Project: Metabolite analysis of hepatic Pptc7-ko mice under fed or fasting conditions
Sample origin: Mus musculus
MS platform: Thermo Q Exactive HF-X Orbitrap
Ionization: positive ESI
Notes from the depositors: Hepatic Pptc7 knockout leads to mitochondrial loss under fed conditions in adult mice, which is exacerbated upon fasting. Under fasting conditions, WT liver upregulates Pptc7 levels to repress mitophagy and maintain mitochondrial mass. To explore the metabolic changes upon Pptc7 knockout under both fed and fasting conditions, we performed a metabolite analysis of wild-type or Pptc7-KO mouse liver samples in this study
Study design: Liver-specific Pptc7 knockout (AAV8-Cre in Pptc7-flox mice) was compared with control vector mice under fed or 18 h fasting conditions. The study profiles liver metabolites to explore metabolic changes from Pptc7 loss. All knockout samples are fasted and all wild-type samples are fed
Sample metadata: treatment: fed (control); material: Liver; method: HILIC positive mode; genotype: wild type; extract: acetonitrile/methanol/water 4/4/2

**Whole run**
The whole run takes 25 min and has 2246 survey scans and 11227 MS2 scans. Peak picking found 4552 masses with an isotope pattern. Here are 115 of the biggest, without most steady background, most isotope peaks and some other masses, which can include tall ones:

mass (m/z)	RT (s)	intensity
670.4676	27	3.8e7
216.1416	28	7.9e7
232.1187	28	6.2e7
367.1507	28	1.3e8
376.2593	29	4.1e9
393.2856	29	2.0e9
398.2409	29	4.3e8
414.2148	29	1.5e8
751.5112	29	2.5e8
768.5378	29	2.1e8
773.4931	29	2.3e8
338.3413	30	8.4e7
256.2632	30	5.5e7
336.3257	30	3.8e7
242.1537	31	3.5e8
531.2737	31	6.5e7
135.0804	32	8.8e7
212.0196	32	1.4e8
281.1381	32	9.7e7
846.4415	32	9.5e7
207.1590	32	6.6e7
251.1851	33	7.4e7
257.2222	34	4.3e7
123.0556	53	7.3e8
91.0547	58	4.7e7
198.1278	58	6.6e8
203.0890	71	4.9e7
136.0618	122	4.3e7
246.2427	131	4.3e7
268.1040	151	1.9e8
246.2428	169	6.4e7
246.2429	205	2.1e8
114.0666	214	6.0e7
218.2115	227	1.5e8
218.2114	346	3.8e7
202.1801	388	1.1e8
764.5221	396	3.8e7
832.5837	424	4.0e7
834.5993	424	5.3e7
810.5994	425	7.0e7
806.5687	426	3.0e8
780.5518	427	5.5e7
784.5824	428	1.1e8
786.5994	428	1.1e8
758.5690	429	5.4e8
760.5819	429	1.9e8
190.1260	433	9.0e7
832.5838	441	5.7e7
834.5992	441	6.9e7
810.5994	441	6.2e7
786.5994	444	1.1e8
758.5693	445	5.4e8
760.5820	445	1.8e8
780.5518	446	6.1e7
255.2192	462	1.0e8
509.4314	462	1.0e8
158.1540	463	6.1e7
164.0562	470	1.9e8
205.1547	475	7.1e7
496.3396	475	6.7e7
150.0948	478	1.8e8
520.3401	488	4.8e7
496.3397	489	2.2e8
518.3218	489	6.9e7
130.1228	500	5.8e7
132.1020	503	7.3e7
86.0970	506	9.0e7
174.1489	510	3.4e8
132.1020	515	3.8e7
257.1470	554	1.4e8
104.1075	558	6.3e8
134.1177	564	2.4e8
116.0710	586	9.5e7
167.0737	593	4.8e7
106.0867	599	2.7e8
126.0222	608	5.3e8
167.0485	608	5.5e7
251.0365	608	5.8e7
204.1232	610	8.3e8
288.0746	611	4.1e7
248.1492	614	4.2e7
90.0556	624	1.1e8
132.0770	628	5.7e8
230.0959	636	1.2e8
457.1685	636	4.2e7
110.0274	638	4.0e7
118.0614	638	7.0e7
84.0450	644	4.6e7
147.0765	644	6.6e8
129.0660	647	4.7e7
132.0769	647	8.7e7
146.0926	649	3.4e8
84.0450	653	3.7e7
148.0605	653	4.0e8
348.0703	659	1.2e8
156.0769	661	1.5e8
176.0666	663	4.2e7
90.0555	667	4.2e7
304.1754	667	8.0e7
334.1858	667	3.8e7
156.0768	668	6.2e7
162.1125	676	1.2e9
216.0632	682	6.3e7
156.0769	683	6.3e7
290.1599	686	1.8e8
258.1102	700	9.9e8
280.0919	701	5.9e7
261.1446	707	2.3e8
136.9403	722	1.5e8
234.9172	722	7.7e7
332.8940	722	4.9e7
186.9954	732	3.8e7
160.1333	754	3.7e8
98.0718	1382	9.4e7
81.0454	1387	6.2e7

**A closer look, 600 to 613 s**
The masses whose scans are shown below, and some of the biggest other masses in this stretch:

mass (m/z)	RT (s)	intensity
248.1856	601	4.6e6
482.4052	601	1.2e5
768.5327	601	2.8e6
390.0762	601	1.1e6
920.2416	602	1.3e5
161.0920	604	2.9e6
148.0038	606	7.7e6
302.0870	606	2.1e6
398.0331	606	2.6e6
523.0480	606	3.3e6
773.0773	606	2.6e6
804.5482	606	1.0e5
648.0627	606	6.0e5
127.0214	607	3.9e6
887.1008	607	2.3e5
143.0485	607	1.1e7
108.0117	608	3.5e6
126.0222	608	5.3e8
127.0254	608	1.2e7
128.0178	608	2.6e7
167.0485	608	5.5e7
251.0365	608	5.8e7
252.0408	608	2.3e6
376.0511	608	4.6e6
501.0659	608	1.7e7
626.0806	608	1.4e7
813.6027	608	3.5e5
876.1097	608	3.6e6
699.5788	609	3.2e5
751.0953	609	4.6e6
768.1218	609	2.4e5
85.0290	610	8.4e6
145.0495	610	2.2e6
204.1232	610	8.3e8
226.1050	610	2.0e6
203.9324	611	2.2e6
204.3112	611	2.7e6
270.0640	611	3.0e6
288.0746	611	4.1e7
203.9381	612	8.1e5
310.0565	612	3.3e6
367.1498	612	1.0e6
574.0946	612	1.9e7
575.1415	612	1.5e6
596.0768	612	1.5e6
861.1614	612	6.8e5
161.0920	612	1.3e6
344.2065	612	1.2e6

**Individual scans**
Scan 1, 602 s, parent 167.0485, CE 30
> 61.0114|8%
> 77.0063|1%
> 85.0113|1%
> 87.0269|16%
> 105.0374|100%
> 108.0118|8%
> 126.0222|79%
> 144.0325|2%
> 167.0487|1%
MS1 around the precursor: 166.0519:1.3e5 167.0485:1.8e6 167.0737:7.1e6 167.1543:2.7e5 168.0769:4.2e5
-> Composition C4H11N2O3S+; not identified further. The spectrum may be mixed.

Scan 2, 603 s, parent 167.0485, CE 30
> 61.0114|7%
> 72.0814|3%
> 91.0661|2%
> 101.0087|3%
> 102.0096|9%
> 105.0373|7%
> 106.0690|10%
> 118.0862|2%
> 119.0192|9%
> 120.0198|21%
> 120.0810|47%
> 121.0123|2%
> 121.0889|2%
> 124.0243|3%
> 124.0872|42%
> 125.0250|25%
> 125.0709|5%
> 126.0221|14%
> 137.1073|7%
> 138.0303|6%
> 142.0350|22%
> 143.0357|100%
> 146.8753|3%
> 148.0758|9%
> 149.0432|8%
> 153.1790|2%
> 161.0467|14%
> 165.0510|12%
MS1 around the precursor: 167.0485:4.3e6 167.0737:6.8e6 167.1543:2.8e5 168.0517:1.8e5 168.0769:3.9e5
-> Composition C4H11N2O3S+; not identified further. This scan alone may not settle the call. Much of the strong signal is not assigned to this ion. The spectrum may be mixed.

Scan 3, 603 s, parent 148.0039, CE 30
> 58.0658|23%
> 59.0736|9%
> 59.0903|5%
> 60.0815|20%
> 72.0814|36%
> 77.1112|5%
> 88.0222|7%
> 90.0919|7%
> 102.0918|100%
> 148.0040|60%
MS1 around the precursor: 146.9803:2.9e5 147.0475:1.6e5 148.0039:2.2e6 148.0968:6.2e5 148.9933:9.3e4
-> Tentative composition C2H7NNaO3S+.

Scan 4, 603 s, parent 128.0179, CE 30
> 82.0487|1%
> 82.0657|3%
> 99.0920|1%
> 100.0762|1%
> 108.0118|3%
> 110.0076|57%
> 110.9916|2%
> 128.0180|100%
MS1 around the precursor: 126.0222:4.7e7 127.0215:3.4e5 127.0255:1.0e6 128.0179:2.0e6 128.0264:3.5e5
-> Tentative composition C2H7FNO2S+.
Possible structures for C2H6FNO2S [M+H]+ (probability): 2-aminoethanesulfonyl fluoride, NCCS(=O)(=O)F, p=33%; other, p=67%
Peaks: 108.0118 C2H6NO2S+ loss of HF; 110.0076 C2H5FNOS+ loss of H2O; 128.0180 precursor

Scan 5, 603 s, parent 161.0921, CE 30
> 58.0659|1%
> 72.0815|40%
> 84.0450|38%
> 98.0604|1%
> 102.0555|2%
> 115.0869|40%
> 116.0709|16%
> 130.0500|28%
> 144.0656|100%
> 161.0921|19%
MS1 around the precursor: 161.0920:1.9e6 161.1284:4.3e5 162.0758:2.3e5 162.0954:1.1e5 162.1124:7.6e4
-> Tentatively N5-methylglutamine, CNC(=O)CCC(N)C(=O)O (C6H12N2O3, [M+H]+).
Possible structures for C6H12N2O3 [M+H]+ (probability): N5-methylglutamine, CNC(=O)CCC(N)C(=O)O, p=68%; other, p=32%
Peaks: 72.0815 C4H10N+ loss of C2H3NO3; 84.0450 C4H6NO+ loss of C2H7NO2; 115.0869 C5H11N2O+ loss of CH2O2; 116.0709 C5H10NO2+ loss of CH3NO; 130.0500 C5H8NO3+ loss of CH5N; 144.0656 C6H10NO3+ loss of NH3; 161.0921 precursor

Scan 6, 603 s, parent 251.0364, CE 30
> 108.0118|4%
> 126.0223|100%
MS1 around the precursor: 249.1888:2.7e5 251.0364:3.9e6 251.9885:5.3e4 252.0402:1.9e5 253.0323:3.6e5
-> Composition C4H15N2O6S2+; not identified further.
Peaks: 126.0223 C2H8NO3S+ loss of C2H7NO3S

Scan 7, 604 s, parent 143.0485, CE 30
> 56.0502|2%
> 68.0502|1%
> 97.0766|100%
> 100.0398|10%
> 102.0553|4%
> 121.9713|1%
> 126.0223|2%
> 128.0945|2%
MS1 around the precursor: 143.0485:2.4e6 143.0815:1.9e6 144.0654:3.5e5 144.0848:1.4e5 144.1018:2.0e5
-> Composition C2H11N2O3S+; not identified further. This scan alone may not settle the call. Much of the strong signal is not assigned to this ion.

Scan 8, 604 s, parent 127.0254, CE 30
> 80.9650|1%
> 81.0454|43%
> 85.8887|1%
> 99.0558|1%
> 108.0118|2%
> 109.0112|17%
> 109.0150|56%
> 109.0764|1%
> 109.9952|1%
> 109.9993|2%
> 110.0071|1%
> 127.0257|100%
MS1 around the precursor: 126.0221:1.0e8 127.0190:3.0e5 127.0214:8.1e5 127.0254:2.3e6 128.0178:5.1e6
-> Composition C2H8NO3S+; not identified further. What was isolated is the M+1 isotope of that ion.

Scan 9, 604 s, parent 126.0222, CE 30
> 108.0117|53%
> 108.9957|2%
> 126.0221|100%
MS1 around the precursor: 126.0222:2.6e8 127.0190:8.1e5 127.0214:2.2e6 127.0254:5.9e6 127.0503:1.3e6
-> [M+H]+ of C2H7NO3S; probably Taurine, NCCS(=O)(=O)O or a near isomer. Likely class: Organic sulfonic acids and derivatives.
Possible structures for C2H7NO3S [M+H]+ (probability): Taurine, NCCS(=O)(=O)O, p=47%; other, p=53%
Peaks: 108.0117 C2H6NO2S+ loss of H2O; 126.0221 precursor

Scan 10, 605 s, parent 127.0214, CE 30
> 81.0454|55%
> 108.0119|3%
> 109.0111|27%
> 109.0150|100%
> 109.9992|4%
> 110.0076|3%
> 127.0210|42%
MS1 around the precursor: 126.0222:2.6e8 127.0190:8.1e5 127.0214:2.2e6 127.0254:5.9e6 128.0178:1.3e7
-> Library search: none. No formula scored well. By mass alone: 81.0454 C4H5N2+. The spectrum may be mixed.

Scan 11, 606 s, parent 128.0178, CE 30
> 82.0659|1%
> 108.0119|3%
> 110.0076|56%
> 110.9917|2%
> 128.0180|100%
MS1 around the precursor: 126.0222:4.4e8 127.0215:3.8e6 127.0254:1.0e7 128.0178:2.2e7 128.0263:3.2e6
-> Tentative composition C2H7FNO2S+.
Possible structures for C2H6FNO2S [M+H]+ (probability): 2-aminoethanesulfonyl fluoride, NCCS(=O)(=O)F, p=33%; other, p=67%
Peaks: 108.0119 C2H6NO2S+ loss of HF; 110.0076 C2H5FNOS+ loss of H2O; 110.9917 C2H4FO2S+ loss of NH3; 128.0180 precursor

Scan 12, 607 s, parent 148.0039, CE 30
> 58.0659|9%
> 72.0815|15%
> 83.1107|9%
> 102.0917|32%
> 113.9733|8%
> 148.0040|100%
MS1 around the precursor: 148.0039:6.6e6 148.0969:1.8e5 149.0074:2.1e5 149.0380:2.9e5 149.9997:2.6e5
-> Tentative composition C2H7NNaO3S+.

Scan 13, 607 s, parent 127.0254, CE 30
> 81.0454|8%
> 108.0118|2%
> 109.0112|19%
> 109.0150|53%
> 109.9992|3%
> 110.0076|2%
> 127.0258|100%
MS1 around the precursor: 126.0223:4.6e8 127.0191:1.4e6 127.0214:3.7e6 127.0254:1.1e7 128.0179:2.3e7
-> Composition C2H8NO3S+; not identified further. What was isolated is the M+1 isotope of that ion.

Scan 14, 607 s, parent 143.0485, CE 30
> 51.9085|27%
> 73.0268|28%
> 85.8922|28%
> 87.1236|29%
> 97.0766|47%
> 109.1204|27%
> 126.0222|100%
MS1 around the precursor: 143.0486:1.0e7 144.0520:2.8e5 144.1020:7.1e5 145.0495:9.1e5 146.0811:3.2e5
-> Tentative composition C2H11N2O3S+. Much of the strong signal is not assigned to this ion.

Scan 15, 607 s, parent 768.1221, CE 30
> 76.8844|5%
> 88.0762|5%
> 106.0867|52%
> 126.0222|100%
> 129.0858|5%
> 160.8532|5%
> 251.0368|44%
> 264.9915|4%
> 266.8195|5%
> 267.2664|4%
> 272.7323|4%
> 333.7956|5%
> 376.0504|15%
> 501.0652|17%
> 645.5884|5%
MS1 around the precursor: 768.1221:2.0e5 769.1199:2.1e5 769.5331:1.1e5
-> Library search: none. No formula scored well. By mass alone: 106.0867 C4H12NO2+, 88.0762 C4H10NO+.

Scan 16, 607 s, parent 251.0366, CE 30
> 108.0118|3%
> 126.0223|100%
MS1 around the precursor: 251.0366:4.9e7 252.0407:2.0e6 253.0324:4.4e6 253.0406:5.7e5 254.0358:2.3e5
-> Elutes with scan 9, and together they fit one molecule, C2H7NO3S, as [M+H]+ there and [2M+H]+ here. That would make the ion C4H15N2O6S2+.
Peaks: 126.0223 C2H8NO3S+ loss of C2H7NO3S

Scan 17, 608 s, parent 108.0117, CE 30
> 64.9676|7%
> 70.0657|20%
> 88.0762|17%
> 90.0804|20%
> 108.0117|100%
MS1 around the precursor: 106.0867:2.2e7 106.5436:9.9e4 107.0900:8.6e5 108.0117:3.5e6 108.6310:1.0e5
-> Elutes with scan 9, whose fragments include this mass, so it may be a piece broken off in the ion source. Without that clue: Tentative composition C2H6NO2S+. This ion alone may not settle the call.

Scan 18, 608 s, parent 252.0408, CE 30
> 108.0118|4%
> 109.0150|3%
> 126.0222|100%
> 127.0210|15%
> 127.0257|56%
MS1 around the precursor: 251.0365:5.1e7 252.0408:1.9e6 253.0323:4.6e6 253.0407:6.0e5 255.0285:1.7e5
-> Tentative composition C4H15N2O6S2+. What was isolated is the M+1 isotope of that ion.

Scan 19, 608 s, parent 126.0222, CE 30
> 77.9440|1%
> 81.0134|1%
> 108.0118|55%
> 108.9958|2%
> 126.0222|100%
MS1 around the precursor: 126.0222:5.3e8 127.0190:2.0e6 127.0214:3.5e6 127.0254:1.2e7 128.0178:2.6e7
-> C2H8NO3S+; most likely C2H7NO3S as [M+H]+. No structure assigned.
Possible structures for C2H7NO3S [M+H]+ (probability): Taurine, NCCS(=O)(=O)O, p=34%; other, p=66%
Peaks: 108.0118 C2H6NO2S+ loss of H2O; 108.9958 C2H5O3S+ loss of NH3; 126.0222 precursor

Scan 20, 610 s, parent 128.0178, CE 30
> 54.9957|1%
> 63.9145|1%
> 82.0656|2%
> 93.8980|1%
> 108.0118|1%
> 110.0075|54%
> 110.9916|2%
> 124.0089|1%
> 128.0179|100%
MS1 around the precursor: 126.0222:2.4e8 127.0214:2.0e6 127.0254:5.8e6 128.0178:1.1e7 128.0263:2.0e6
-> Tentative composition C2H7FNO2S+.
Possible structures for C2H6FNO2S [M+H]+ (probability): 2-aminoethanesulfonyl fluoride, NCCS(=O)(=O)F, p=33%; other, p=67%
Peaks: 110.0075 C2H5FNOS+ loss of H2O; 110.9916 C2H4FO2S+ loss of NH3; 128.0179 precursor

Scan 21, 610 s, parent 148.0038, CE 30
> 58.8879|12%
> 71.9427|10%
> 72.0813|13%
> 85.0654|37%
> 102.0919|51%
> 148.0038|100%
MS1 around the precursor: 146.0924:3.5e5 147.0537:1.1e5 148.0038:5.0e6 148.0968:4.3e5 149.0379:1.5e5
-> Tentative composition C2H7NNaO3S+. This scan alone may not settle the call.

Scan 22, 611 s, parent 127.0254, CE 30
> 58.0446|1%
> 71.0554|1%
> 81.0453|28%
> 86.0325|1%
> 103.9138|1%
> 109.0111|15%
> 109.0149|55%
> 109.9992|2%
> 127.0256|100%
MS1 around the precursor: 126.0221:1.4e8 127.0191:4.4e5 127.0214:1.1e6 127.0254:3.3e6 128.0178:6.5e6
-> Composition C2H8NO3S+; not identified further. What was isolated is the M+1 isotope of that ion.

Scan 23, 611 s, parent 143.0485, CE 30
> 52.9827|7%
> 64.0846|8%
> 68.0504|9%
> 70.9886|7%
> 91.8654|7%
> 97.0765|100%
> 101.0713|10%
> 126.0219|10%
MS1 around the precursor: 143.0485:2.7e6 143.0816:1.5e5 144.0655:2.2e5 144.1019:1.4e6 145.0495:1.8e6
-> Composition C2H11N2O3S+; not identified further. This scan alone may not settle the call.

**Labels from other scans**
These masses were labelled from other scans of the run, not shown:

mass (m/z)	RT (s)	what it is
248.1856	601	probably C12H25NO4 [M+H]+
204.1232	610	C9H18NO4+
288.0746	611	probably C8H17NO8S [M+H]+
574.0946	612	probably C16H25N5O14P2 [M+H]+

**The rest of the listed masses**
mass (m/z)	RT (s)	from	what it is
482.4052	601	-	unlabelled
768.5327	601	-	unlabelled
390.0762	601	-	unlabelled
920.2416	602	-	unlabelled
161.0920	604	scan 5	tentatively N5-methylglutamine, C6H12N2O3 [M+H]+
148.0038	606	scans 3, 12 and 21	tentatively C2H7NNaO3S+
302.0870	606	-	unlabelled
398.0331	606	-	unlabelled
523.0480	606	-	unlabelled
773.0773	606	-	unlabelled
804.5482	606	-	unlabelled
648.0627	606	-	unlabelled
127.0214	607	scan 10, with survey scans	probably an isotope peak of 126.0222
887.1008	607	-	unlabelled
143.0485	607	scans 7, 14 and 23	probably C2H11N2O3S+ (the spectrum may be mixed)
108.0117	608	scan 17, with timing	C2H6NO2S+, probably an in-source fragment of the molecule that gives 126.0222 (likely Taurine or an isomer)
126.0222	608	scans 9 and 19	likely Taurine or an isomer, C2H7NO3S [M+H]+
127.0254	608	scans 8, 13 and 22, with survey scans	probably an isotope peak of 126.0222
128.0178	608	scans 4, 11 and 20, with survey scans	probably an isotope peak of 126.0222, and not the ion that its scan alone suggests
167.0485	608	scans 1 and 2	probably C4H11N2O3S+ (the spectrum may be mixed)
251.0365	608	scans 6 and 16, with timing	probably [2M+H]+ of the molecule that gives 126.0222 (likely Taurine or an isomer)
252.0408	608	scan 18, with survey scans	probably an isotope peak of 251.0365
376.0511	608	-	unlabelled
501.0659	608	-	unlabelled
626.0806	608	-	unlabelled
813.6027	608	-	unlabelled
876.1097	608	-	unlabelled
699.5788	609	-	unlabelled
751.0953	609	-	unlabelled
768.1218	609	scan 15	unlabelled
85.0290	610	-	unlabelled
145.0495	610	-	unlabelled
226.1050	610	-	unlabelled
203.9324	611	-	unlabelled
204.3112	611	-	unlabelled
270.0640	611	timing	probably [M+H-H2O]+ of the molecule that gives 288.0746 (C8H17NO8S)
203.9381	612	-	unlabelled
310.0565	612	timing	probably [M+Na]+ of the molecule that gives 288.0746 (C8H17NO8S)
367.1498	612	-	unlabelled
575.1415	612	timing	probably [2M+H]+ of the molecule that gives 288.0746 (C8H17NO8S)
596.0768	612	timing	probably [M+Na]+ of the molecule that gives 574.0946 (C16H25N5O14P2)
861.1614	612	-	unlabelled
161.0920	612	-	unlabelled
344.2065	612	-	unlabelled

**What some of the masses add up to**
- At 608 s, 3 masses probably come from one molecule, likely Taurine or an isomer (C2H7NO3S): 126.0222 [M+H]+, 251.0365 [2M+H]+ and 108.0117 fragment.
- At 611 s, 4 masses probably come from one molecule, C8H17NO8S: 288.0746 [M+H]+, 310.0565 [M+Na]+, 270.0640 [M+H-H2O]+ and 575.1415 [2M+H]+.
- At 612 s, 2 masses probably come from one molecule, C16H25N5O14P2: 574.0946 [M+H]+ and 596.0768 [M+Na]+.